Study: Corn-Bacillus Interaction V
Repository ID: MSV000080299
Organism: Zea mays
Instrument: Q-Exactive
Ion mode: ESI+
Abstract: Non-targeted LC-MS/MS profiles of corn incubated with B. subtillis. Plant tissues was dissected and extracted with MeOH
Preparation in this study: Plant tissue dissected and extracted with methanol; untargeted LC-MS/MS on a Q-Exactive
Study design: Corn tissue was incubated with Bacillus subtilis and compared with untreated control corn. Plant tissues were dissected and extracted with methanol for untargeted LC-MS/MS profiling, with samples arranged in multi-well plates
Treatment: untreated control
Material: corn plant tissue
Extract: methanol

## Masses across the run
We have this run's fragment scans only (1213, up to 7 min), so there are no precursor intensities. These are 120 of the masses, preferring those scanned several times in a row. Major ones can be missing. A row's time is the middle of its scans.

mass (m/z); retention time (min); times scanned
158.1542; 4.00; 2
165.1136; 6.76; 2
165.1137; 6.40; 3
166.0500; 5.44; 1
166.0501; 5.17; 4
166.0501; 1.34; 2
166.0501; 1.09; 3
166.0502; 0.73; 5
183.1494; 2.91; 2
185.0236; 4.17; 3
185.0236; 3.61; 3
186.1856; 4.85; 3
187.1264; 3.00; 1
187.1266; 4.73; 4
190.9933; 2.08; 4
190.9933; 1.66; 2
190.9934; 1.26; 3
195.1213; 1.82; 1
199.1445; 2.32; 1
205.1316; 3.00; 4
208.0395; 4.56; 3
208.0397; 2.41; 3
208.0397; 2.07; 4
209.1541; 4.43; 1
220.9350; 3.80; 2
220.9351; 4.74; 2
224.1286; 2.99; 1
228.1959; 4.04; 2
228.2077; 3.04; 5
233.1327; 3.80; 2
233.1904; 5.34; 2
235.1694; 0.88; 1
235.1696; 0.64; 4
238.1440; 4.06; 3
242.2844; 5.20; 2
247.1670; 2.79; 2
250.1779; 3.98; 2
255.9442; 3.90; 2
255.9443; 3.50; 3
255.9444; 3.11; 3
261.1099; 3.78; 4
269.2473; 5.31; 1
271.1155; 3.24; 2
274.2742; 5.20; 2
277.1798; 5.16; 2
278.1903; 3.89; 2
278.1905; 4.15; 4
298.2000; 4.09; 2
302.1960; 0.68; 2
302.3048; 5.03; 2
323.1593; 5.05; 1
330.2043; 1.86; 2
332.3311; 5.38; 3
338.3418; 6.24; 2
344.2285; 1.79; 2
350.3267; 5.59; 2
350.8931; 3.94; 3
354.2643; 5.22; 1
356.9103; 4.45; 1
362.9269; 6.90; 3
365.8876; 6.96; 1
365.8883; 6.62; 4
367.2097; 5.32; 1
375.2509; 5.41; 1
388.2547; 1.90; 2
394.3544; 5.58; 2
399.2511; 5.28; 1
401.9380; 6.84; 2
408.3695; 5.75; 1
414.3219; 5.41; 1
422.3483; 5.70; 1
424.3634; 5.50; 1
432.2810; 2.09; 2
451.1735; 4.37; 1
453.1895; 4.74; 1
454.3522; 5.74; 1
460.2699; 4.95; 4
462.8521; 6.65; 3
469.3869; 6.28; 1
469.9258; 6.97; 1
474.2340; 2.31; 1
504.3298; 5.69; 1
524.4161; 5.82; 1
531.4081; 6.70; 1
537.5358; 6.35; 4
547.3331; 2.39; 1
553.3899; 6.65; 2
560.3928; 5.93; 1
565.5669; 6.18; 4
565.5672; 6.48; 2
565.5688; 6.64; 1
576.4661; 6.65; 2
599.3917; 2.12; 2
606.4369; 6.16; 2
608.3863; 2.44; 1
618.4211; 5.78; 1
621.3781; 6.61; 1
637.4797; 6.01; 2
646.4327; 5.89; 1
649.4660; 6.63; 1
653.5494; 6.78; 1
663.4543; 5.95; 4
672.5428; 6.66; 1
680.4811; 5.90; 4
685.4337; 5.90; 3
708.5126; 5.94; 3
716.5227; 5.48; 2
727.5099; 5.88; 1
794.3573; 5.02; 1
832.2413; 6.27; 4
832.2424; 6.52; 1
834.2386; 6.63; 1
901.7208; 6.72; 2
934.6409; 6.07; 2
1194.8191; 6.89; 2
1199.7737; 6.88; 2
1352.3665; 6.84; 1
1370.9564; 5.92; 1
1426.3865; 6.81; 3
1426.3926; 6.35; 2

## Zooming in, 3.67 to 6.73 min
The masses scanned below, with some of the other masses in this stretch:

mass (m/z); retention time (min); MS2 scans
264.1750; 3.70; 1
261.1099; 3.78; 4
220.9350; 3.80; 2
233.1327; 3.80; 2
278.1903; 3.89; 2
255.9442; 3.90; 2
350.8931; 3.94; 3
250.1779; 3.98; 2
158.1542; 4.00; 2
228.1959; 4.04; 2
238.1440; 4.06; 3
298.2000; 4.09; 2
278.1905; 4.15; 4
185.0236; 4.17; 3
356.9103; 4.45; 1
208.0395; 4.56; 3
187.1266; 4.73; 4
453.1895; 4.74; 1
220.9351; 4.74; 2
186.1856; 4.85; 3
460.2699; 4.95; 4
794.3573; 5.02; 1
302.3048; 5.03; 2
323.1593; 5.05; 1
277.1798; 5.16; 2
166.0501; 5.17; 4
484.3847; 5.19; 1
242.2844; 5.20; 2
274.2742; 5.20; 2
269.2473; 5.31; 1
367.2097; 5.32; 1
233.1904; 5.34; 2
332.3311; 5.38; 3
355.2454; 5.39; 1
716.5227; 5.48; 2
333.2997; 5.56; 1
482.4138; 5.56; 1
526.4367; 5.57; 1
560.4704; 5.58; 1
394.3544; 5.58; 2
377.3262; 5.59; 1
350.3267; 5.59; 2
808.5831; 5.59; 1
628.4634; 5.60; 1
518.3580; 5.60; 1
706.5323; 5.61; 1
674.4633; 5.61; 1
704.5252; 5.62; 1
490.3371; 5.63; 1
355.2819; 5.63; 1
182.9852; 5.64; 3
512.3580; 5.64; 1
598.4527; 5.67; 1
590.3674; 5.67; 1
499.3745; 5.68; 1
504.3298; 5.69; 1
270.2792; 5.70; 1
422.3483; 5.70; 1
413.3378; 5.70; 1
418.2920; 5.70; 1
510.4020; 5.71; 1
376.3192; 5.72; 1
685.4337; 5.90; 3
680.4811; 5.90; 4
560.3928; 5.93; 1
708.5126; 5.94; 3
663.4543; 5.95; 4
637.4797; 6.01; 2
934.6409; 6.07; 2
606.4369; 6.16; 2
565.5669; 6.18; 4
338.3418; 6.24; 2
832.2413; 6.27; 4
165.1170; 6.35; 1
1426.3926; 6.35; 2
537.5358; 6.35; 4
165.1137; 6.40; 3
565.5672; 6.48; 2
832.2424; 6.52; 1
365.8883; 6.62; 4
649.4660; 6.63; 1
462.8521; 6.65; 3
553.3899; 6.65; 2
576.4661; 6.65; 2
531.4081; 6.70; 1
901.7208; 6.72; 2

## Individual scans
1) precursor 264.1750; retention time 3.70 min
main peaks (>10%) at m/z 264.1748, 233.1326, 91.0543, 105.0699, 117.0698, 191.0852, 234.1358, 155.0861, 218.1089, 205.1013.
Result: Ion formula C19H22N+; adduct and structure open. Confidence 1.00.
Peak formulas, by exact mass: 264.1748 = C19H22N+ precursor | 233.1326 = C18H17+ (CH5N lost) | 218.1089 = C17H14+• | 205.1013 = C16H13+ (C3H9N lost) | 191.0852 = C15H11+ (C4H11N lost) | 155.0861 = C12H11+ | 117.0698 = C9H9+ | 105.0699 = C8H9+ | 91.0543 = C7H7+

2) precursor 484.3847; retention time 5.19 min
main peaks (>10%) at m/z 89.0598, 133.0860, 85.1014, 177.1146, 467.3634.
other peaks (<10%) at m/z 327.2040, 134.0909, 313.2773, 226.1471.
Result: C24H54NO8+; most likely C24H50O8 as [M+NH4]+. No structure assigned. Confidence 0.97.
Possible structures for C24H50O8 [M+NH4]+ (probability): CCCCCCCCCCOCCOCCOCCOCCOCCOCCOCCO (0.49) | CC(C)CCCCCCCOCCOCCOCCOCCOCCOCCOCCO (0.04) | other (0.47)
Peak formulas, by exact mass: 177.1146 = C11H15NO+• | 133.0860 = C6H13O3+ | 89.0598 = C4H9O2+ | 85.1014 = C6H13+

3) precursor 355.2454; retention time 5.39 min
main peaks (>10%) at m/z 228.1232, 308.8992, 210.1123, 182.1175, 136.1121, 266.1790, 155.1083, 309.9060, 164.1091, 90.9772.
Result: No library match. No confident formula.

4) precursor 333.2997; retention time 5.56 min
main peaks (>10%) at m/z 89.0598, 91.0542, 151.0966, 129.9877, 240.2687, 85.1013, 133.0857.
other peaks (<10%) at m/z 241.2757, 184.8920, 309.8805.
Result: Tentatively 2-[2-(2-tridecoxyethoxy)ethoxy]ethanol, CCCCCCCCCCCCCOCCOCCOCCO or a related isomer (C19H40O4, [M+H]+). Confidence 0.59. Class: Organooxygen compounds.
Peak formulas, by exact mass: 151.0966 = C6H15O4+ | 91.0542 = C7H7+ | 85.1013 = C6H13+

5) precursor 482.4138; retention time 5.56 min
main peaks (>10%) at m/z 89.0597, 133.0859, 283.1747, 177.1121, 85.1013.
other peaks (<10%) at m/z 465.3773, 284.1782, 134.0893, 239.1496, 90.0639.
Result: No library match. No confident formula.

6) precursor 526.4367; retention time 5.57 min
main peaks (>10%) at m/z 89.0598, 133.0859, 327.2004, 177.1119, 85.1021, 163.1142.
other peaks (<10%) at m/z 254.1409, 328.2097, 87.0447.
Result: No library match. No confident formula.

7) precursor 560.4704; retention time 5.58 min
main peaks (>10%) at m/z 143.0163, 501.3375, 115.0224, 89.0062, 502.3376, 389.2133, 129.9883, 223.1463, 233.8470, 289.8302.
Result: Tentative composition C32H66NO4S+. A better scan would help confirm this.

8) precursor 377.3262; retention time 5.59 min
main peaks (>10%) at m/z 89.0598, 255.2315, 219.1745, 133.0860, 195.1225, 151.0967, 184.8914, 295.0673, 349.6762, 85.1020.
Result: C21H45O5+; most likely C21H44O5 as [M+H]+. No structure assigned. Confidence 0.92. Class: Organooxygen compounds. A better scan would help confirm this.
Possible structures for C21H44O5 [M+H]+ (probability): 2-[2-[2-(2-tridecoxyethoxy)ethoxy]ethoxy]ethanol, CCCCCCCCCCCCCOCCOCCOCCOCCO (0.42) | 2-[2-[2-[2-(11-methyldodecoxy)ethoxy]ethoxy]ethoxy]ethanol, CC(C)CCCCCCCCCCOCCOCCOCCOCCO (0.03) | other (0.55)
Peak formulas, by exact mass: 195.1225 = C8H19O5+ | 151.0967 = C6H15O4+ | 85.1020 = C6H13+

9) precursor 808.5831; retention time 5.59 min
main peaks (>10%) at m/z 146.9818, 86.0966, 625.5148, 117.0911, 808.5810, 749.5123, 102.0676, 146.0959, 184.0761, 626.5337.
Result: C44H84NNaO8P+; most likely C44H84NO8P as [M+Na]+. No structure assigned. Confidence 0.82. Class: Glycerophospholipids.
Peak formulas, by exact mass: 808.5810 = C44H84NNaO8P+ precursor | 749.5123 = C41H75NaO8P+ (C3H9N lost) | 184.0761 = C12H10NO+ | 146.9818 = C2H5NaO4P+ | 146.0959 = C10H12N+ | 117.0911 = C6H13O2+ | 86.0966 = C5H12N+

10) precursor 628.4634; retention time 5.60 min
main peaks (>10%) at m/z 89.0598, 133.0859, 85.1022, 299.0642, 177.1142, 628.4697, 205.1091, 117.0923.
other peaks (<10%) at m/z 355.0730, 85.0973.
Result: Ion formula C31H66NO11+; adduct and structure open. Confidence 0.98.
Peak formulas, by exact mass: 628.4697 = C31H66NO11+ precursor | 205.1091 = C12H15NO2+• | 177.1142 = C11H15NO+• | 133.0859 = C6H13O3+ | 89.0598 = C4H9O2+ | 85.1022 = C6H13+

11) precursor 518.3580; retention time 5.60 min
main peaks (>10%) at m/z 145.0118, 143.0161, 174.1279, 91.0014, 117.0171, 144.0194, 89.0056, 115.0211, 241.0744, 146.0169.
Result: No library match. No confident formula.

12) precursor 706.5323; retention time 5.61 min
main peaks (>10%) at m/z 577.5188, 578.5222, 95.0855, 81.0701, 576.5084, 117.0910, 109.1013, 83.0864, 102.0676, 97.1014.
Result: Tentative composition C38H75NO8P+. What was isolated is the M+2 isotope of that ion. Confidence 0.69.

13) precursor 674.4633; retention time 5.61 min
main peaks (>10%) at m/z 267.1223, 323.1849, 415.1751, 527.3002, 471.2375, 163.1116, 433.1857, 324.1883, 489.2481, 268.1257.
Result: Likely CC(C)(C)c1cc(CCC(=O)OCC(CO)(CO)COC(=O)CCc2cc(C(C)(C)C)c(O)c(C(C)(C)C)c2)cc(C(C)(C)C)c1O (C39H60O8, [M+NH4]+). Confidence 0.76.
Possible structures for C39H60O8 [M+NH4]+ (probability): CC(C)(C)c1cc(CCC(=O)OCC(CO)(CO)COC(=O)CCc2cc(C(C)(C)C)c(O)c(C(C)(C)C)c2)cc(C(C)(C)C)c1O (0.76) | other (0.24)
Peak formulas, by exact mass: 489.2481 = C27H37O8+ | 433.1857 = C23H29O8+ | 323.1849 = C18H27O5+ | 267.1223 = C14H19O5+ | 163.1116 = C11H15O+

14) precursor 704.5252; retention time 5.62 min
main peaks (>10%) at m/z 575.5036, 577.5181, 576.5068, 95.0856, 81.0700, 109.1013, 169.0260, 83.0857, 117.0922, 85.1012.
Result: C38H75NO8P+; most likely C38H71O8P as [M+NH4]+. No structure assigned. Confidence 0.94.
Peak formulas, by exact mass: 577.5181 = C37H69O4+ | 575.5036 = C37H67O4+ | 169.0260 = C4H10O5P+ | 109.1013 = C8H13+ | 95.0856 = C7H11+ | 85.1012 = C6H13+ | 83.0857 = C6H11+ | 81.0700 = C6H9+

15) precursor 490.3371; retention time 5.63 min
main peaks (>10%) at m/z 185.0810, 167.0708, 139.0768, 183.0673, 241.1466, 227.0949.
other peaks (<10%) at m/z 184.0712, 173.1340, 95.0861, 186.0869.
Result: Tentative composition C25H48NO8+. A better scan would help confirm this. Confidence 0.89.
Peak formulas, by exact mass: 241.1466 = C16H19NO+• | 227.0949 = C14H13NO2+• | 185.0810 = C9H13O4+ | 183.0673 = C12H9NO+• | 167.0708 = C9H11O3+ | 95.0861 = C7H11+

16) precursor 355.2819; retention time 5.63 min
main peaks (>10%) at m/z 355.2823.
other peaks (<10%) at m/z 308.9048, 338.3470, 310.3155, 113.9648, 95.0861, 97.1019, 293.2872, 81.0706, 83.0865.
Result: Comes out with scan 4, and together they fit one molecule, C19H40O4, as [M+H]+ there and [M+Na]+ here. The ion is then C19H40NaO4+.

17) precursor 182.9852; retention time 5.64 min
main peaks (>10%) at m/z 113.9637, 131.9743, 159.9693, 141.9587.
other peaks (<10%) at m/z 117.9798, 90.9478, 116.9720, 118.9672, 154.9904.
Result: Likely inorganic or metal-containing ion. Confidence 0.80.

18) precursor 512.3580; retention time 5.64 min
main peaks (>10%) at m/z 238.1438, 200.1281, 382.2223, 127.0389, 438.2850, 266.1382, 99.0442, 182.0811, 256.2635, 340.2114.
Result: Tentative composition C28H50NO7+. Confidence 0.64.
Peak formulas, by exact mass: 438.2850 = C24H40NO6+ (C4H10O lost) | 382.2223 = C20H32NO6+ | 340.2114 = C18H30NO5+ | 266.1382 = C14H20NO4+ | 256.2635 = C16H34NO+ | 238.1438 = C13H20NO3+ | 200.1281 = C10H18NO3+ | 182.0811 = C9H12NO3+ | 127.0389 = C6H7O3+ | 99.0442 = C5H7O2+

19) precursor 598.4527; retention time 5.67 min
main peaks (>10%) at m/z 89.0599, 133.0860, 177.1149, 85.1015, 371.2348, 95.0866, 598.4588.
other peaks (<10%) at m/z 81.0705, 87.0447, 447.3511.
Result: Ion formula C30H64NO10+; adduct and structure open. Confidence 0.99.
Peak formulas, by exact mass: 598.4588 = C30H64NO10+ precursor | 177.1149 = C11H15NO+• | 133.0860 = C6H13O3+ | 89.0599 = C4H9O2+ | 87.0447 = C4H7O2+ | 85.1015 = C6H13+ | 81.0705 = C6H9+

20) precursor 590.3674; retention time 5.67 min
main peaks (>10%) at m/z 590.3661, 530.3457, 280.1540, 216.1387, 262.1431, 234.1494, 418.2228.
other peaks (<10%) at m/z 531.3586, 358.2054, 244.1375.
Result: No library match. No confident formula. Neutral losses: C2H4O2 to 530.3457.

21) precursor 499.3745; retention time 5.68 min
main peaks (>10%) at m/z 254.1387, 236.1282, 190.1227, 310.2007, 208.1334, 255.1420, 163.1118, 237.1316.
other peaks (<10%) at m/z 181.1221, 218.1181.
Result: Tentative composition C27H51N2O6+. Confidence 0.61.
Peak formulas, by exact mass: 310.2007 = C17H28NO4+ | 254.1387 = C13H20NO4+ | 236.1282 = C13H18NO3+ | 218.1181 = C13H16NO2+ | 208.1334 = C12H18NO2+ | 190.1227 = C12H16NO+ | 181.1221 = C11H17O2+ | 163.1118 = C11H15O+

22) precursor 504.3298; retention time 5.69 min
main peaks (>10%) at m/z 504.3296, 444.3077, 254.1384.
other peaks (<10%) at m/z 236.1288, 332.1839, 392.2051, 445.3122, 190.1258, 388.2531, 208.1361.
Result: Tentative composition C24H51KNO7+. This ion alone may not settle the call.

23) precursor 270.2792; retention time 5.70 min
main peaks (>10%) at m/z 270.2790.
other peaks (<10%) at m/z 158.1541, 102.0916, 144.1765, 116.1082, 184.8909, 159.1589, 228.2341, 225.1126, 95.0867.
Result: Tentatively N-octylnonanamide, CCCCCCCCNC(=O)CCCCCCCC (C17H35NO, [M+H]+). A better scan would help confirm this. Confidence 0.64.
Possible structures for C17H35NO [M+H]+ (probability): N-octylnonanamide, CCCCCCCCNC(=O)CCCCCCCC (0.64) | N-dodecylpentanamide, CCCCCCCCCCCCNC(=O)CCCC (0.08) | 7-methyl-N-octyloctanamide, CCCCCCCCNC(=O)CCCCCC(C)C (0.04) | other (0.24)
Peak formulas, by exact mass: 270.2790 = C17H36NO+ precursor | 158.1541 = C9H20NO+ | 102.0916 = C5H12NO+

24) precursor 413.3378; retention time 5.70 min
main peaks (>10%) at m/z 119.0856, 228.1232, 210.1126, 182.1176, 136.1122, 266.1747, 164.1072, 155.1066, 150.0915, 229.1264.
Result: Tentative composition C23H45N2O4+. Confidence 0.78.
Peak formulas, by exact mass: 228.1232 = C11H18NO4+ | 210.1126 = C11H16NO3+ | 182.1176 = C10H16NO2+ | 164.1072 = C10H14NO+ | 155.1066 = C9H15O2+ | 150.0915 = C9H12NO+ | 136.1122 = C9H14N+ | 119.0856 = C9H11+

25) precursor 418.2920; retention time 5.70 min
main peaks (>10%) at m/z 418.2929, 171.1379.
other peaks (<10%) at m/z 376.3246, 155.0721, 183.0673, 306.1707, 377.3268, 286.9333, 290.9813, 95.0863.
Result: C23H41NNaO4+; most likely C23H41NO4 as [M+Na]+. No structure assigned. This ion alone may not settle the call. Confidence 0.76.
Peak formulas, by exact mass: 418.2929 = C23H41NNaO4+ precursor | 171.1379 = C10H19O2+ | 155.0721 = C11H9N+• | 95.0863 = C7H11+

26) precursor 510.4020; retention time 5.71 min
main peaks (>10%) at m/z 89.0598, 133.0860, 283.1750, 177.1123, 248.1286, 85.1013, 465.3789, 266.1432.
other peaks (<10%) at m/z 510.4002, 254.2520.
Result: C26H56NO8+; most likely C26H52O8 as [M+NH4]+. No structure assigned. Confidence 0.72.
Peak formulas, by exact mass: 510.4002 = C26H56NO8+ precursor | 465.3789 = C25H53O7+ (CH3NO lost) | 283.1750 = C12H27O7+ | 177.1123 = C8H17O4+ | 133.0860 = C6H13O3+ | 89.0598 = C4H9O2+ | 85.1013 = C6H13+

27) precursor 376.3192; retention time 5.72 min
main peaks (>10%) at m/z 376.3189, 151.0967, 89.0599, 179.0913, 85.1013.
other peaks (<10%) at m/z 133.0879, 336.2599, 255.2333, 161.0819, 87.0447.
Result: Ion formula C22H43NNaO2+; adduct and structure open. This ion alone may not settle the call. Confidence 0.94.
Peak formulas, by exact mass: 376.3189 = C22H43NNaO2+ precursor | 255.2333 = C16H31O2+ | 87.0447 = C4H7O2+ | 85.1013 = C6H13+

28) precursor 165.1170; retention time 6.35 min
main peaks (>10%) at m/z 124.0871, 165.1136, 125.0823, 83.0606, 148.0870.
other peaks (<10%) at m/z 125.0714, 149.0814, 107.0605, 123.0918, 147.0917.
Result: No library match. No confident formula.

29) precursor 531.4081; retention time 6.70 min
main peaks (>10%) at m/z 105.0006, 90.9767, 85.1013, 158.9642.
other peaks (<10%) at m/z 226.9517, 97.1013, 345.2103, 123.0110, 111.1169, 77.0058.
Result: Level 3: C30H58O5S | [M+H]+ | CCCCCCCCCCCCOC(=O)CCSCCC(=O)OCCCCCCC(O)CCCCC or isomer The spectrum does not place double bonds or branches.
Peak formulas, by exact mass: 345.2103 = C18H33O4S+ | 123.0110 = C3H7O3S+ | 111.1169 = C8H15+ | 105.0006 = C3H5O2S+ | 97.1013 = C7H13+ | 85.1013 = C6H13+ | 77.0058 = C2H5OS+

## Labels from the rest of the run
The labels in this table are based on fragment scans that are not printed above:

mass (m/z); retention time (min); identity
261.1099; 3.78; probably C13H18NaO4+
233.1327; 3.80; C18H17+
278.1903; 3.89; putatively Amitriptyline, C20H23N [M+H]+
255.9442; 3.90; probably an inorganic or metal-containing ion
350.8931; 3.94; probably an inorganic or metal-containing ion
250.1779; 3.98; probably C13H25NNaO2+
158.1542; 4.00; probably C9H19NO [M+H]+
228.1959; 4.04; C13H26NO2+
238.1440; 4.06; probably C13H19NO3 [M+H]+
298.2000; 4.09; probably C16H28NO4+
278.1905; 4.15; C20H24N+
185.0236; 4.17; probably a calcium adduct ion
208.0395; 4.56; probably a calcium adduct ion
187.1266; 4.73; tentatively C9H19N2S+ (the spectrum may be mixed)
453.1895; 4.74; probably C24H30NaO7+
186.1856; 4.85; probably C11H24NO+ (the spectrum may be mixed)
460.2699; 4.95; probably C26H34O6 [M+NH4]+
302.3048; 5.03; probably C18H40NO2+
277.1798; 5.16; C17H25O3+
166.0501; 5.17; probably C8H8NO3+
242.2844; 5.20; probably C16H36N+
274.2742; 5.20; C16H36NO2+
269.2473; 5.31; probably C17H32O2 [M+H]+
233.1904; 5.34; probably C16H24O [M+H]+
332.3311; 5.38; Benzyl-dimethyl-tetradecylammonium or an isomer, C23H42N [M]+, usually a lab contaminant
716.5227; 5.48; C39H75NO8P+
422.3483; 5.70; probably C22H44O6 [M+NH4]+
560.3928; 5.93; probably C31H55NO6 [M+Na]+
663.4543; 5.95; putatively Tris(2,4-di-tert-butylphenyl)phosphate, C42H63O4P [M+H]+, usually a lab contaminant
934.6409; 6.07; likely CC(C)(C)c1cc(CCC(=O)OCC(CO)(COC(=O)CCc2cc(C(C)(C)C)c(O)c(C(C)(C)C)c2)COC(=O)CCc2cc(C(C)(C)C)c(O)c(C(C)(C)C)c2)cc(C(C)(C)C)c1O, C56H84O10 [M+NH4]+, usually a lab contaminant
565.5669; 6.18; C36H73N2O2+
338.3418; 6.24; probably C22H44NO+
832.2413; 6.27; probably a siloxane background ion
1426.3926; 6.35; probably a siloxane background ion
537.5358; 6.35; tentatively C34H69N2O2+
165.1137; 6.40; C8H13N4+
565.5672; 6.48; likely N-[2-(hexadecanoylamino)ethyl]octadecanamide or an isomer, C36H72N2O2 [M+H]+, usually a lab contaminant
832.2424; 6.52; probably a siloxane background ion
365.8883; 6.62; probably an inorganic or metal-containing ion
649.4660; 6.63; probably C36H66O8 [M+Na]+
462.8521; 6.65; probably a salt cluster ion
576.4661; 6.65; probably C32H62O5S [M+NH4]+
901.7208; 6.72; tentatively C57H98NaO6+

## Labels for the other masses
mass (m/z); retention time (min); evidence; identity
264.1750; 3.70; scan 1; C19H22N+
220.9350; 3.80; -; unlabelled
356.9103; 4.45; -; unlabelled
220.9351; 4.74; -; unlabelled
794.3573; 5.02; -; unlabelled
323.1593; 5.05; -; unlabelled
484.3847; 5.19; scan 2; probably C24H50O8 [M+NH4]+
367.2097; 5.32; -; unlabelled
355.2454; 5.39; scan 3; unlabelled
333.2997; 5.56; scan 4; tentatively 2-[2-(2-tridecoxyethoxy)ethoxy]ethanol or an isomer, C19H40O4 [M+H]+, usually a lab contaminant
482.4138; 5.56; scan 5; unlabelled
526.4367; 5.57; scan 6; unlabelled
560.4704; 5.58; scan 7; tentatively C32H66NO4S+
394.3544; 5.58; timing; probably [M+NH4]+ of the molecule that gives 377.3262 (C21H44O5)
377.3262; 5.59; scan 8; probably C21H44O5 [M+H]+
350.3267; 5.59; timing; probably [M+NH4]+ of the molecule that gives 333.2997 (tentatively 2-[2-(2-tridecoxyethoxy)ethoxy]ethanol or an isomer), usually a lab contaminant
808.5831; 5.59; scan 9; probably C44H84NO8P [M+Na]+
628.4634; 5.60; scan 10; C31H66NO11+
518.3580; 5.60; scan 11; unlabelled
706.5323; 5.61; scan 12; perhaps an isotope peak of C38H75NO8P+
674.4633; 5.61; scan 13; likely CC(C)(C)c1cc(CCC(=O)OCC(CO)(CO)COC(=O)CCc2cc(C(C)(C)C)c(O)c(C(C)(C)C)c2)cc(C(C)(C)C)c1O, C39H60O8 [M+NH4]+, usually a lab contaminant
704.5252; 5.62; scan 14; probably C38H71O8P [M+NH4]+
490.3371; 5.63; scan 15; tentatively C25H48NO8+
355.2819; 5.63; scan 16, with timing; probably [M+Na]+ of the molecule that gives 333.2997 (tentatively 2-[2-(2-tridecoxyethoxy)ethoxy]ethanol or an isomer), usually a lab contaminant
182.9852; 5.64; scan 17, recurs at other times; probably an inorganic or metal-containing ion (perhaps background, or a peak's tail)
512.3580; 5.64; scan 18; tentatively C28H50NO7+
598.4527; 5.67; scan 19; C30H64NO10+
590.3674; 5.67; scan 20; unlabelled
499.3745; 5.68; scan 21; tentatively C27H51N2O6+
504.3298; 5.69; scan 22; tentatively C24H51KNO7+
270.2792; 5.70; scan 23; tentatively N-octylnonanamide, C17H35NO [M+H]+, usually a lab contaminant
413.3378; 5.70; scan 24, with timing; probably [M+NH4]+ of the molecule that gives 418.2920 (C23H41NO4)
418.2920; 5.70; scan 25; probably C23H41NO4 [M+Na]+
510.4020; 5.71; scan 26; probably C26H52O8 [M+NH4]+
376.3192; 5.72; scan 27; probably C22H43NNaO2+
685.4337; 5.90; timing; probably [M+Na]+ of the molecule that gives 663.4543 (putatively Tris(2,4-di-tert-butylphenyl)phosphate), usually a lab contaminant
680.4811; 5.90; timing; probably [M+NH4]+ of the molecule that gives 663.4543 (putatively Tris(2,4-di-tert-butylphenyl)phosphate), usually a lab contaminant
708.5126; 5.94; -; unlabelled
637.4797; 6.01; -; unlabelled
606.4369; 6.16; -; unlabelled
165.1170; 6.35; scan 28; unlabelled
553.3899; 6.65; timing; probably [M+Na]+ of the molecule that gives 531.4081 (tentatively CCCCCCCCCCCCOC(=O)CCSCCC(=O)OCCCCCCC(O)CCCCC or an isomer), usually a lab contaminant
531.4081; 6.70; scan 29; tentatively CCCCCCCCCCCCOC(=O)CCSCCC(=O)OCCCCCCC(O)CCCCC or an isomer, C30H58O5S [M+H]+, usually a lab contaminant

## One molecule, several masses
- At 5.56 min, 3 masses probably come from one molecule, tentatively 2-[2-(2-tridecoxyethoxy)ethoxy]ethanol or an isomer (C19H40O4), usually a lab contaminant: 333.2997 [M+H]+, 355.2819 [M+Na]+ and 350.3267 [M+NH4]+.
- At 5.59 min, 2 masses probably come from one molecule, C21H44O5: 377.3262 [M+H]+ and 394.3544 [M+NH4]+.
- At 5.70 min, 2 masses probably come from one molecule, C23H41NO4: 418.2920 [M+Na]+ and 413.3378 [M+NH4]+.
- At 5.95 min, 3 masses probably come from one molecule, putatively Tris(2,4-di-tert-butylphenyl)phosphate (C42H63O4P), usually a lab contaminant: 663.4543 [M+H]+, 685.4337 [M+Na]+ and 680.4811 [M+NH4]+.
- At 6.70 min, 2 masses probably come from one molecule, tentatively CCCCCCCCCCCCOC(=O)CCSCCC(=O)OCCCCCCC(O)CCCCC or an isomer (C30H58O5S), usually a lab contaminant: 531.4081 [M+H]+ and 553.3899 [M+Na]+.